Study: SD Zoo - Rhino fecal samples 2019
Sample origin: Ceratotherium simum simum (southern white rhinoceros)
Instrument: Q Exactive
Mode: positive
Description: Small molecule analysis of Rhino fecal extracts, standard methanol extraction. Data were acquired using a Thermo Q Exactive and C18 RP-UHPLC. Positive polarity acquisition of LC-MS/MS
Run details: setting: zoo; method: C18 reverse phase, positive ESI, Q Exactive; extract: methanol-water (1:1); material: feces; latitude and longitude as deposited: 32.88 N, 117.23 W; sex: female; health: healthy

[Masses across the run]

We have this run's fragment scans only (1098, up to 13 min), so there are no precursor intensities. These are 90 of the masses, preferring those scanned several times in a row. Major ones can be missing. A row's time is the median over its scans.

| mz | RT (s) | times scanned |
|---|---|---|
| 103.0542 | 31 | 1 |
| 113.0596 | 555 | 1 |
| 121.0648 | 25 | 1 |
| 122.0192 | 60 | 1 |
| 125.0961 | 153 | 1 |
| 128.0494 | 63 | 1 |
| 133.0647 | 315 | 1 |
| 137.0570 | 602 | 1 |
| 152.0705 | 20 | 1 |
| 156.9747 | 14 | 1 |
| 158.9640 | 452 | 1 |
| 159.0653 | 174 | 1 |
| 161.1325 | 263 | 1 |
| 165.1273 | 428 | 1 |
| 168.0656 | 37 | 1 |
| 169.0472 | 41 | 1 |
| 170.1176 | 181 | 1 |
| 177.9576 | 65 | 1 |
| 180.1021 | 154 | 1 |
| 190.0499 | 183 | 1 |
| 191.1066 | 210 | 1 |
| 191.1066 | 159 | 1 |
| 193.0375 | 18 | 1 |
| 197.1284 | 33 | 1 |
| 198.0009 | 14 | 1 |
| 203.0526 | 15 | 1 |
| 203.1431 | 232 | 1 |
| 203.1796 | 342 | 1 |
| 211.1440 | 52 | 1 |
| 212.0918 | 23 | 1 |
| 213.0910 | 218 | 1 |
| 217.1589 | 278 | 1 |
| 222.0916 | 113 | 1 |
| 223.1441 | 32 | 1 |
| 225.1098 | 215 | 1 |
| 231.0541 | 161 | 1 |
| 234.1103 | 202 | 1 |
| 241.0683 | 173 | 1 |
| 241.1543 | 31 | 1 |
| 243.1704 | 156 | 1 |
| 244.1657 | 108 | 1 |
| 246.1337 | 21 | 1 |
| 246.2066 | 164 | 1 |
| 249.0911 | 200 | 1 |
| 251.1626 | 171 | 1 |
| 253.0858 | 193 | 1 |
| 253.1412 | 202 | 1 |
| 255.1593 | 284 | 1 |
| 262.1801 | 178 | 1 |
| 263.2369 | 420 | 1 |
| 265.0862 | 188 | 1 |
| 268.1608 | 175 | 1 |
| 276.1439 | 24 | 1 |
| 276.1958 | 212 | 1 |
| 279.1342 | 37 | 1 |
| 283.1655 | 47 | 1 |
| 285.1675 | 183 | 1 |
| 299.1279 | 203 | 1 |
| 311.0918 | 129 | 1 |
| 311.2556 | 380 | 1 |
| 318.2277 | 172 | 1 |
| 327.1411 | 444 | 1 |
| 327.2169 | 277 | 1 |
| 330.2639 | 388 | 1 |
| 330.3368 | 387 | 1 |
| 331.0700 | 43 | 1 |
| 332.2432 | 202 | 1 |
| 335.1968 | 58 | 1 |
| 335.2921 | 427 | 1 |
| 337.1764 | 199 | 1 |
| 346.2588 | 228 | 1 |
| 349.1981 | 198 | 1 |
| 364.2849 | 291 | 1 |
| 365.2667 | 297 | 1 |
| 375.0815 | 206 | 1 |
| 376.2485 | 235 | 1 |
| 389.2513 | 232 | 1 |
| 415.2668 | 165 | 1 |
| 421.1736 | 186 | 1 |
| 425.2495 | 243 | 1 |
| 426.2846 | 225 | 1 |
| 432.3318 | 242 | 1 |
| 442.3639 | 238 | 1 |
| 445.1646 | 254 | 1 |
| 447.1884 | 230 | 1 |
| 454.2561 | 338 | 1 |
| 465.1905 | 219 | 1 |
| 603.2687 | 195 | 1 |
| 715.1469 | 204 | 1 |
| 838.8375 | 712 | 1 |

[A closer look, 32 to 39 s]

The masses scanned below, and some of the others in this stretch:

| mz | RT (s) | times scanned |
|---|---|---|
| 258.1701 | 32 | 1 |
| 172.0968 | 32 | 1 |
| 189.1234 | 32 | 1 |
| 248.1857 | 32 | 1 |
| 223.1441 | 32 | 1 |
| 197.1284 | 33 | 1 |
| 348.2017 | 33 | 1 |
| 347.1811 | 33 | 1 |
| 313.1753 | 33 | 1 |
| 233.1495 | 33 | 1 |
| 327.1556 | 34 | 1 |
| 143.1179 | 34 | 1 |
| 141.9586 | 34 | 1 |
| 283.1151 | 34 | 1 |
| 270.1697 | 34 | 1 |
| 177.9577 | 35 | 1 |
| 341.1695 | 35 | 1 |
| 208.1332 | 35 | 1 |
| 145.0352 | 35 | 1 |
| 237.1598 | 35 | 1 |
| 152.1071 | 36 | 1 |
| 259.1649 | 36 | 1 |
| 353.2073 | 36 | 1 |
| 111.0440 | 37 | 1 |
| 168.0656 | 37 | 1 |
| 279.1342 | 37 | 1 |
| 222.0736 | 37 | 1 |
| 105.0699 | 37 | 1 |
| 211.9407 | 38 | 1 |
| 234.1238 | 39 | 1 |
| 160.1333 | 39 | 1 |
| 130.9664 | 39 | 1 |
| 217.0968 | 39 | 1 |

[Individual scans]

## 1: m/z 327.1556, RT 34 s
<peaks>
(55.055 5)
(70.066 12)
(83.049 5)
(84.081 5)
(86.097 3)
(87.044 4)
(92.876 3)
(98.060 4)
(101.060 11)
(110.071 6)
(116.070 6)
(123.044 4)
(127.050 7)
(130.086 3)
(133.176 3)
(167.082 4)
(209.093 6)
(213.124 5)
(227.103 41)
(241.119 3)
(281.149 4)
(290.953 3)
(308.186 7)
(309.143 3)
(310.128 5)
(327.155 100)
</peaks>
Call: The ion is C15H23N2O6+. A better scan would help confirm this.
Peak formulas, by exact mass: m/z 55.055 C4H7+; m/z 70.066 C4H8N+; m/z 83.049 C5H7O+; m/z 84.081 C5H10N+; m/z 86.097 C5H12N+; m/z 87.044 C4H7O2+; m/z 98.060 C5H8NO+; m/z 101.060 C5H9O2+; m/z 116.070 C5H10NO2+; m/z 123.044 C7H7O2+; m/z 127.050 C5H7N2O2+; m/z 130.086 C6H12NO2+ loss of C9H11NO4; m/z 167.082 C8H11N2O2+ loss of C7H12O4; m/z 213.124 C10H17N2O3+ loss of C5H6O3; m/z 227.103 C10H15N2O4+ loss of C5H8O2; m/z 310.128 C15H20NO6+ loss of NH3; m/z 327.155 precursor

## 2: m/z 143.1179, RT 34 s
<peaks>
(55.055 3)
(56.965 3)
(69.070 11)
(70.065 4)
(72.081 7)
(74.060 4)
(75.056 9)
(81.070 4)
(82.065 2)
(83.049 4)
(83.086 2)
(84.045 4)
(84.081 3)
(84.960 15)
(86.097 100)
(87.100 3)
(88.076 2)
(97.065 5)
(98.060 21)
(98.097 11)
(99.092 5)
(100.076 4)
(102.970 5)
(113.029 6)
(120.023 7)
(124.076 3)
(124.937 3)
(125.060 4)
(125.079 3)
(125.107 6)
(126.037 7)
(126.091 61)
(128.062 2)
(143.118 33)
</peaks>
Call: The ion is C7H15N2O+. Likely class: Carboxylic acids and derivatives.
Peak formulas, by exact mass: m/z 69.070 C5H9+ loss of C2H6N2O; m/z 72.081 C4H10N+ loss of C3H5NO; m/z 74.060 C3H8NO+ loss of C4H7N; m/z 75.056 C2H7N2O+ loss of C5H8; m/z 86.097 C5H12N+ loss of C2H3NO; m/z 97.065 C6H9O+ loss of CH6N2; m/z 98.060 C5H8NO+ loss of C2H7N; m/z 98.097 C6H12N+ loss of CH3NO; m/z 99.092 C5H11N2+ loss of C2H4O; m/z 125.107 C7H13N2+ loss of H2O; m/z 126.091 C7H12NO+ loss of NH3; m/z 143.118 precursor

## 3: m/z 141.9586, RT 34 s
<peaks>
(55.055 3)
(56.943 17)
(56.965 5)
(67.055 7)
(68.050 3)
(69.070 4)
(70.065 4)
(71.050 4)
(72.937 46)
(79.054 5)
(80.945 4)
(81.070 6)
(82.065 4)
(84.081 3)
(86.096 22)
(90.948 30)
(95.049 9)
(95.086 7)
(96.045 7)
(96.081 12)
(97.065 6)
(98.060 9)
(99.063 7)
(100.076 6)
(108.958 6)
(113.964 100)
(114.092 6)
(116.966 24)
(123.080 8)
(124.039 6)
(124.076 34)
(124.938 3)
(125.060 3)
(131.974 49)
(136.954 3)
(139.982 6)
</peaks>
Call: Reads as inorganic or metal-containing ion.

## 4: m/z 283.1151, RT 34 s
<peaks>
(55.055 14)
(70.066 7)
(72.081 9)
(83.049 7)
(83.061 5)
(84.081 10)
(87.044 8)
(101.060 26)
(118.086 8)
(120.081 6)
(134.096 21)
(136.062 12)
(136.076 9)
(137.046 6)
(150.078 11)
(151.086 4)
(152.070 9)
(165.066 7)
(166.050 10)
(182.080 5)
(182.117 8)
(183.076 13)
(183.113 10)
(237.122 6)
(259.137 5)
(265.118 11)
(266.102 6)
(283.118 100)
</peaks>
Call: Fragments with one fitting formula: 137.046 C5H5N4O+, 136.076 C8H10NO+, 136.062 C5H6N5+, 134.096 C9H12N+, 120.081 C8H10N+, 118.086 C5H12NO2+, 101.060 C5H9O2+, 87.044 C4H7O2+, 84.081 C5H10N+, 83.061 C4H7N2+, 83.049 C5H7O+, 72.081 C4H10N+, 70.066 C4H8N+. Possible markers: 136.076 (tyrosine immonium), 136.062 (protonated adenine), 120.081 (phenylalanine immonium). No formula scored well. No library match.

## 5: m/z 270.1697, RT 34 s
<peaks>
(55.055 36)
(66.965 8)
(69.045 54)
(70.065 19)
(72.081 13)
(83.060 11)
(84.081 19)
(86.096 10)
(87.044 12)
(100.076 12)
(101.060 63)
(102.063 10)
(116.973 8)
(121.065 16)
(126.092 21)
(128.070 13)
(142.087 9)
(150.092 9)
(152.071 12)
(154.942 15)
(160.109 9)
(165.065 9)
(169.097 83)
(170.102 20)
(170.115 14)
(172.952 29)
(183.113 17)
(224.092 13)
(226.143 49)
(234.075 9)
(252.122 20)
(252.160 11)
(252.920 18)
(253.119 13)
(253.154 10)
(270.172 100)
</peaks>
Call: Ion formula probably C14H24NO4+. A better scan would help confirm this.

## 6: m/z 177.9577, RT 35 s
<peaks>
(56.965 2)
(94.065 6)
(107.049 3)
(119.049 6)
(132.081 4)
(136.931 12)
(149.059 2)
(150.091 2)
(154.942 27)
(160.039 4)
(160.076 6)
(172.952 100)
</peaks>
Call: Reads as inorganic or metal-containing ion.

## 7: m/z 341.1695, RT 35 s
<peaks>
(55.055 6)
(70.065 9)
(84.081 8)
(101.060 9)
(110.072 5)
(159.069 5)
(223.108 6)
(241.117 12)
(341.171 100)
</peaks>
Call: Ion formula probably C16H25N2O6+. A better scan would help confirm this.
Peak formulas, by exact mass: m/z 55.055 C4H7+; m/z 70.065 C4H8N+; m/z 84.081 C5H10N+; m/z 101.060 C5H9O2+; m/z 223.108 C11H15N2O3+ loss of C5H10O3; m/z 341.171 precursor
Chance of each structure for C16H24N2O6 [M+H]+: Pirisudanol, Cc1ncc(COC(=O)CCC(=O)OCCN(C)C)c(CO)c1O 15%; not listed 85%

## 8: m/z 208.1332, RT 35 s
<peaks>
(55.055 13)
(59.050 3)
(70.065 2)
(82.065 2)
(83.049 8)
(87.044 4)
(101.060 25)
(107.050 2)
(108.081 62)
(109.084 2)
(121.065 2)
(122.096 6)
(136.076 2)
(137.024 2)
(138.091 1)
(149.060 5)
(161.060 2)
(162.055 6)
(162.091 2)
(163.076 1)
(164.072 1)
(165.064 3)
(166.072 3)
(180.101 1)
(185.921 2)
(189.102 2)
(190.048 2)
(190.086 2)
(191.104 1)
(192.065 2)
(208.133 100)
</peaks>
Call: The ion is C12H18NO2+.
Peak formulas, by exact mass: m/z 55.055 C4H7+ loss of C8H11NO2; m/z 59.050 C3H7O+ loss of C9H11NO; m/z 83.049 C5H7O+ loss of C7H11NO; m/z 87.044 C4H7O2+ loss of C8H11N; m/z 101.060 C5H9O2+ loss of C7H9N; m/z 108.081 C7H10N+ loss of C5H8O2; m/z 122.096 C8H12N+ loss of C4H6O2; m/z 149.060 C9H9O2+ loss of C3H9N; m/z 208.133 precursor

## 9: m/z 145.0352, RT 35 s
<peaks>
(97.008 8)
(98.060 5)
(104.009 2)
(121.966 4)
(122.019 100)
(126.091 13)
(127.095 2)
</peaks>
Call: No formula scored well. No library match.

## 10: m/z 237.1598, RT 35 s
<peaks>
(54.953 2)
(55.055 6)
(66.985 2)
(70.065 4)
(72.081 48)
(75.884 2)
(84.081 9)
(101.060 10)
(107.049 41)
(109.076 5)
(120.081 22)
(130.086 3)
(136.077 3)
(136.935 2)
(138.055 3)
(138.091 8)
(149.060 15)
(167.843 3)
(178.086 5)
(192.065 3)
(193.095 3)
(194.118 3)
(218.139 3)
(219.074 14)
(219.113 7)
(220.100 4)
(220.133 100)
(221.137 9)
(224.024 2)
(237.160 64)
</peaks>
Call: [M+H]+ of C13H20N2O2; best candidate, uncertain: N-(4-aminobutyl)-3-(4-hydroxyphenyl)propanimidic acid, NCCCCNC(=O)CCc1ccc(O)cc1.
Peak formulas, by exact mass: m/z 55.055 C4H7+ loss of C9H14N2O2; m/z 72.081 C4H10N+ loss of C9H11NO2; m/z 84.081 C5H10N+ loss of C8H11NO2; m/z 101.060 C5H9O2+ loss of C8H12N2; m/z 107.049 C7H7O+ loss of C6H14N2O; m/z 109.076 C6H9N2+ loss of C7H12O2; m/z 120.081 C8H10N+ loss of C5H11NO2; m/z 138.091 C8H12NO+ loss of C5H9NO; m/z 149.060 C9H9O2+ loss of C4H12N2; m/z 178.086 C10H12NO2+ loss of C3H9N; m/z 220.133 C13H18NO2+ loss of NH3; m/z 237.160 precursor
Chance of each structure for C13H20N2O2 [M+H]+: N-(4-aminobutyl)-3-(4-hydroxyphenyl)propanimidic acid, NCCCCNC(=O)CCc1ccc(O)cc1 60%; N-(4-aminobutyl)-3-(2-hydroxyphenyl)propanamide, NCCCCNC(=O)CCc1ccccc1O 4%; not listed 36%

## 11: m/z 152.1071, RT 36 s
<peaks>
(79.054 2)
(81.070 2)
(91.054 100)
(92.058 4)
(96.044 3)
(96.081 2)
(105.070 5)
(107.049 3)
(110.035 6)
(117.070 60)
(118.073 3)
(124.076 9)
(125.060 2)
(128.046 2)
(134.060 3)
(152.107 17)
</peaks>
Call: The ion is C9H14NO+.
Peak formulas, by exact mass: m/z 91.054 C7H7+ loss of C2H7NO; m/z 105.070 C8H9+ loss of CH5NO; m/z 117.070 C9H9+ loss of H2O + NH3; m/z 124.076 C7H10NO+ loss of C2H4; m/z 152.107 precursor

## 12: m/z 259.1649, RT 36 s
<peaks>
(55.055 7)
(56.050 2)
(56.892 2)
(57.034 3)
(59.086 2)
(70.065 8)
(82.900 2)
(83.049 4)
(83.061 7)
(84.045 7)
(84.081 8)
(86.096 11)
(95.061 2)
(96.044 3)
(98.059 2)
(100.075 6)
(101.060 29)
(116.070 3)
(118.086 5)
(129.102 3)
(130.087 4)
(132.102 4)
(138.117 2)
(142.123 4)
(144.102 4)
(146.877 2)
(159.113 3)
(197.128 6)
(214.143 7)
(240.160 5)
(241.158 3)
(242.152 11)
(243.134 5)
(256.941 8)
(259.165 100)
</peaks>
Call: Ion formula probably C12H23N2O4+.
Peak formulas, by exact mass: m/z 55.055 C4H7+; m/z 56.050 C3H6N+; m/z 57.034 C3H5O+; m/z 59.086 C4H11+; m/z 70.065 C4H8N+ loss of C8H15NO4; m/z 83.049 C5H7O+ loss of C7H16N2O3; m/z 83.061 C4H7N2+ loss of C8H16O4; m/z 84.045 C4H6NO+ loss of C8H17NO3; m/z 84.081 C5H10N+ loss of C7H13NO4; m/z 86.096 C5H12N+ loss of C7H11NO4; m/z 95.061 C5H7N2+ loss of C7H16O4; m/z 96.044 C5H6NO+ loss of C7H17NO3; m/z 98.059 C5H8NO+ loss of C7H15NO3; m/z 100.075 C5H10NO+ loss of C7H13NO3; m/z 101.060 C5H9O2+ loss of C7H14N2O2; m/z 116.070 C5H10NO2+ loss of C7H13NO2; m/z 118.086 C5H12NO2+ loss of C7H11NO2; m/z 129.102 C6H13N2O+ loss of C6H10O3; m/z 130.087 C6H12NO2+ loss of C6H11NO2; m/z 132.102 C6H14NO2+ loss of C6H9NO2; m/z 142.123 C8H16NO+ loss of C4H7NO3; m/z 144.102 C7H14NO2+ loss of C5H9NO2; m/z 159.113 C7H15N2O2+ loss of C5H8O2; m/z 197.128 C10H17N2O2+ loss of C2H6O2; m/z 214.143 C11H20NO3+ loss of CH3NO; m/z 243.134 C11H19N2O4+ loss of CH4; m/z 259.165 precursor

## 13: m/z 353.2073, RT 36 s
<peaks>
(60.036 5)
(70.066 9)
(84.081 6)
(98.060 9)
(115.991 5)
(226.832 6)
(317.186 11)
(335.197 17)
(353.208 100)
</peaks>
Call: Ion formula probably C18H29N2O5+.
Peak formulas, by exact mass: m/z 70.066 C4H8N+; m/z 84.081 C5H10N+; m/z 98.060 C5H8NO+; m/z 317.186 C18H25N2O3+ loss of 2 H2O; m/z 335.197 C18H27N2O4+ loss of H2O; m/z 353.208 precursor

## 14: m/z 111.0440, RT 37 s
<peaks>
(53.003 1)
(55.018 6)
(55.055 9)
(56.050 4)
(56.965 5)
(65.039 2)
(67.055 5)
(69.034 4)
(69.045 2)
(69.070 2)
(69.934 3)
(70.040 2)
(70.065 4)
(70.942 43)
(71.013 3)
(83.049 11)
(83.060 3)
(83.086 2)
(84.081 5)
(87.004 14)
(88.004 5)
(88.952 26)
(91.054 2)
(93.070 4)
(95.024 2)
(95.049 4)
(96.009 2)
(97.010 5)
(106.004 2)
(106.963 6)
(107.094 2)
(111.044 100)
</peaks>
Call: Precursor loses CO to 83.049, CO2 to 67.055. Fragments with one fitting formula: 95.049 C6H7O+, 95.024 C4H3N2O+, 83.049 C5H7O+, 71.013 C3H3O2+, 70.040 C2H4N3+, 69.045 C3H5N2+, 69.034 C4H5O+, 67.055 C5H7+, 55.018 C3H3O+. No formula scored well. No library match.

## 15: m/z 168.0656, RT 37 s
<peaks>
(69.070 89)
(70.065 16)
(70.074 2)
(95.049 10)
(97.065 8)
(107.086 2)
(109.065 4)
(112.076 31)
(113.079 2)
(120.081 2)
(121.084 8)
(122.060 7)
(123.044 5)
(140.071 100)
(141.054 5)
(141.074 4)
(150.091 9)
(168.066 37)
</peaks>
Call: The ion is C8H10NO3+.
Peak formulas, by exact mass: m/z 69.070 C5H9+ loss of C3HNO3; m/z 70.065 C4H8N+ loss of C4H2O3; m/z 95.049 C6H7O+ loss of C2H3NO2; m/z 97.065 C6H9O+ loss of C2HNO2; m/z 109.065 C7H9O+ loss of CHNO2; m/z 112.076 C6H10NO+ loss of C2O2; m/z 122.060 C7H8NO+ loss of CH2O2; m/z 123.044 C7H7O2+ loss of CH3NO; m/z 140.071 C7H10NO2+ loss of CO; m/z 141.054 C7H9O3+ loss of HCN; m/z 168.066 precursor

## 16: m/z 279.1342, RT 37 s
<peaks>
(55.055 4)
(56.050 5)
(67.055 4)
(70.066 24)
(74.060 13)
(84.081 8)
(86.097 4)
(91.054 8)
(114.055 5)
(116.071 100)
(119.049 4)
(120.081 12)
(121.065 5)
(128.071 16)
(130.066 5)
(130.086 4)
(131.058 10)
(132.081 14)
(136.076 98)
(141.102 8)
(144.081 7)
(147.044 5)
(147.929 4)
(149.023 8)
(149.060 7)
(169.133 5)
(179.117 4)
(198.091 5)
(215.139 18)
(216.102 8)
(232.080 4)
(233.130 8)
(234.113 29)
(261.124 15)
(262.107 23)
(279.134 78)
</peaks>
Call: Level 3: C14H18N2O4 | [M+H]+ | tyrosyl-proline or isomer | NC(Cc1ccc(O)cc1)C(=O)N1CCCC1C(=O)O.
Peak formulas, by exact mass: m/z 70.066 C4H8N+; m/z 84.081 C5H10N+ loss of C9H9NO4; m/z 86.097 C5H12N+ loss of C9H7NO4; m/z 91.054 C7H7+ loss of C7H12N2O4; m/z 114.055 C5H8NO2+ loss of C9H11NO2; m/z 116.071 C5H10NO2+ loss of C9H9NO2; m/z 119.049 C8H7O+ loss of C6H12N2O3; m/z 120.081 C8H10N+ loss of C6H9NO4; m/z 121.065 C8H9O+ loss of C6H10N2O3; m/z 130.066 C9H8N+ loss of C5H11NO4; m/z 132.081 C9H10N+ loss of C5H9NO4; m/z 136.076 C8H10NO+ loss of C6H9NO3; m/z 144.081 C10H10N+ loss of C4H9NO4; m/z 147.044 C9H7O2+ loss of C5H12N2O2; m/z 198.091 C13H12NO+; m/z 216.102 C13H14NO2+ loss of CH5NO2; m/z 234.113 C13H16NO3+ loss of CH3NO; m/z 262.107 C14H16NO4+ loss of NH3; m/z 279.134 precursor

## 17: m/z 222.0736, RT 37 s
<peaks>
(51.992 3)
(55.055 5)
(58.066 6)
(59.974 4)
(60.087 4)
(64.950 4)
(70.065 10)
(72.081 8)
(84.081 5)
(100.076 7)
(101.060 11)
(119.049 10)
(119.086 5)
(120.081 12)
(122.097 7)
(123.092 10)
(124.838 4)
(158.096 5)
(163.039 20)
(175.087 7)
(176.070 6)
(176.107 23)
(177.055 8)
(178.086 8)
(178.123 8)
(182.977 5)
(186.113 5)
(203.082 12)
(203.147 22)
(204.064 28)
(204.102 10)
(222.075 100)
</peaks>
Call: Ion formula probably C9H13NNaO4+. A better scan would help confirm this.

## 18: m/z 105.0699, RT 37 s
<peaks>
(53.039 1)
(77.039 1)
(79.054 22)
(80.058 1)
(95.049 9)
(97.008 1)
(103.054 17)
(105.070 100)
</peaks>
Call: The ion is C8H9+.

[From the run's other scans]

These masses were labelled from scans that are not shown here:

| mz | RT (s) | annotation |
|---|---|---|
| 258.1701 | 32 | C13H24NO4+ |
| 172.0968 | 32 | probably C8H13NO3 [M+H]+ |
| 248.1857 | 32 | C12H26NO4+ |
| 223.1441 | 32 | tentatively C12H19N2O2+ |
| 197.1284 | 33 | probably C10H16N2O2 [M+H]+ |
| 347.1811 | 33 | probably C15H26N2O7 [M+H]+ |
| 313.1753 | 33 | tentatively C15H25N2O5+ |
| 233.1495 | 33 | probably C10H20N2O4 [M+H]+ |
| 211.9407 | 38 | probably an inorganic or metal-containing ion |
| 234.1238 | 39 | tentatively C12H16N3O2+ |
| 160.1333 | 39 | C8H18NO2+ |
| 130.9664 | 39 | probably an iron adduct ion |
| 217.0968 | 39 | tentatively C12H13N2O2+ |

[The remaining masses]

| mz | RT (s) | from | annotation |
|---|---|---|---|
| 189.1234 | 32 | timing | probably [M+NH4]+ of the molecule that gives 172.0968 (C8H13NO3) |
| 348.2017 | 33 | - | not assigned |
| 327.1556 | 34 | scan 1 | probably C15H23N2O6+ |
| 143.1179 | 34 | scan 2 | C7H15N2O+ |
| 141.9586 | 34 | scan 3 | probably an inorganic or metal-containing ion |
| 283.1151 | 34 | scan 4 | not assigned |
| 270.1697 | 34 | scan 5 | tentatively C14H24NO4+ |
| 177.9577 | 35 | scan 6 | probably an inorganic or metal-containing ion |
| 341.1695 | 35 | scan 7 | tentatively C16H25N2O6+ |
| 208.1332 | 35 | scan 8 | C12H18NO2+ |
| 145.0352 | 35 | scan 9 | not assigned |
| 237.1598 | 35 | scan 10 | tentatively N-(4-aminobutyl)-3-(4-hydroxyphenyl)propanimidic acid, C13H20N2O2 [M+H]+ |
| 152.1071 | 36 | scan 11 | C9H14NO+ |
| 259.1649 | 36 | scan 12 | tentatively C12H23N2O4+ |
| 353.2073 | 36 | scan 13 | tentatively C18H29N2O5+ |
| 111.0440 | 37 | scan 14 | not assigned |
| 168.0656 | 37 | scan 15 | C8H10NO3+ |
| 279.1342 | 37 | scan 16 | tentatively tyrosyl-proline or an isomer, C14H18N2O4 [M+H]+ |
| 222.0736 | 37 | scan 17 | tentatively C9H13NNaO4+ |
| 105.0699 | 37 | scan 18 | probably C8H9+ |

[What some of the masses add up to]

- At 32 s, 2 masses probably come from one molecule, C8H13NO3: 172.0968 [M+H]+ and 189.1234 [M+NH4]+.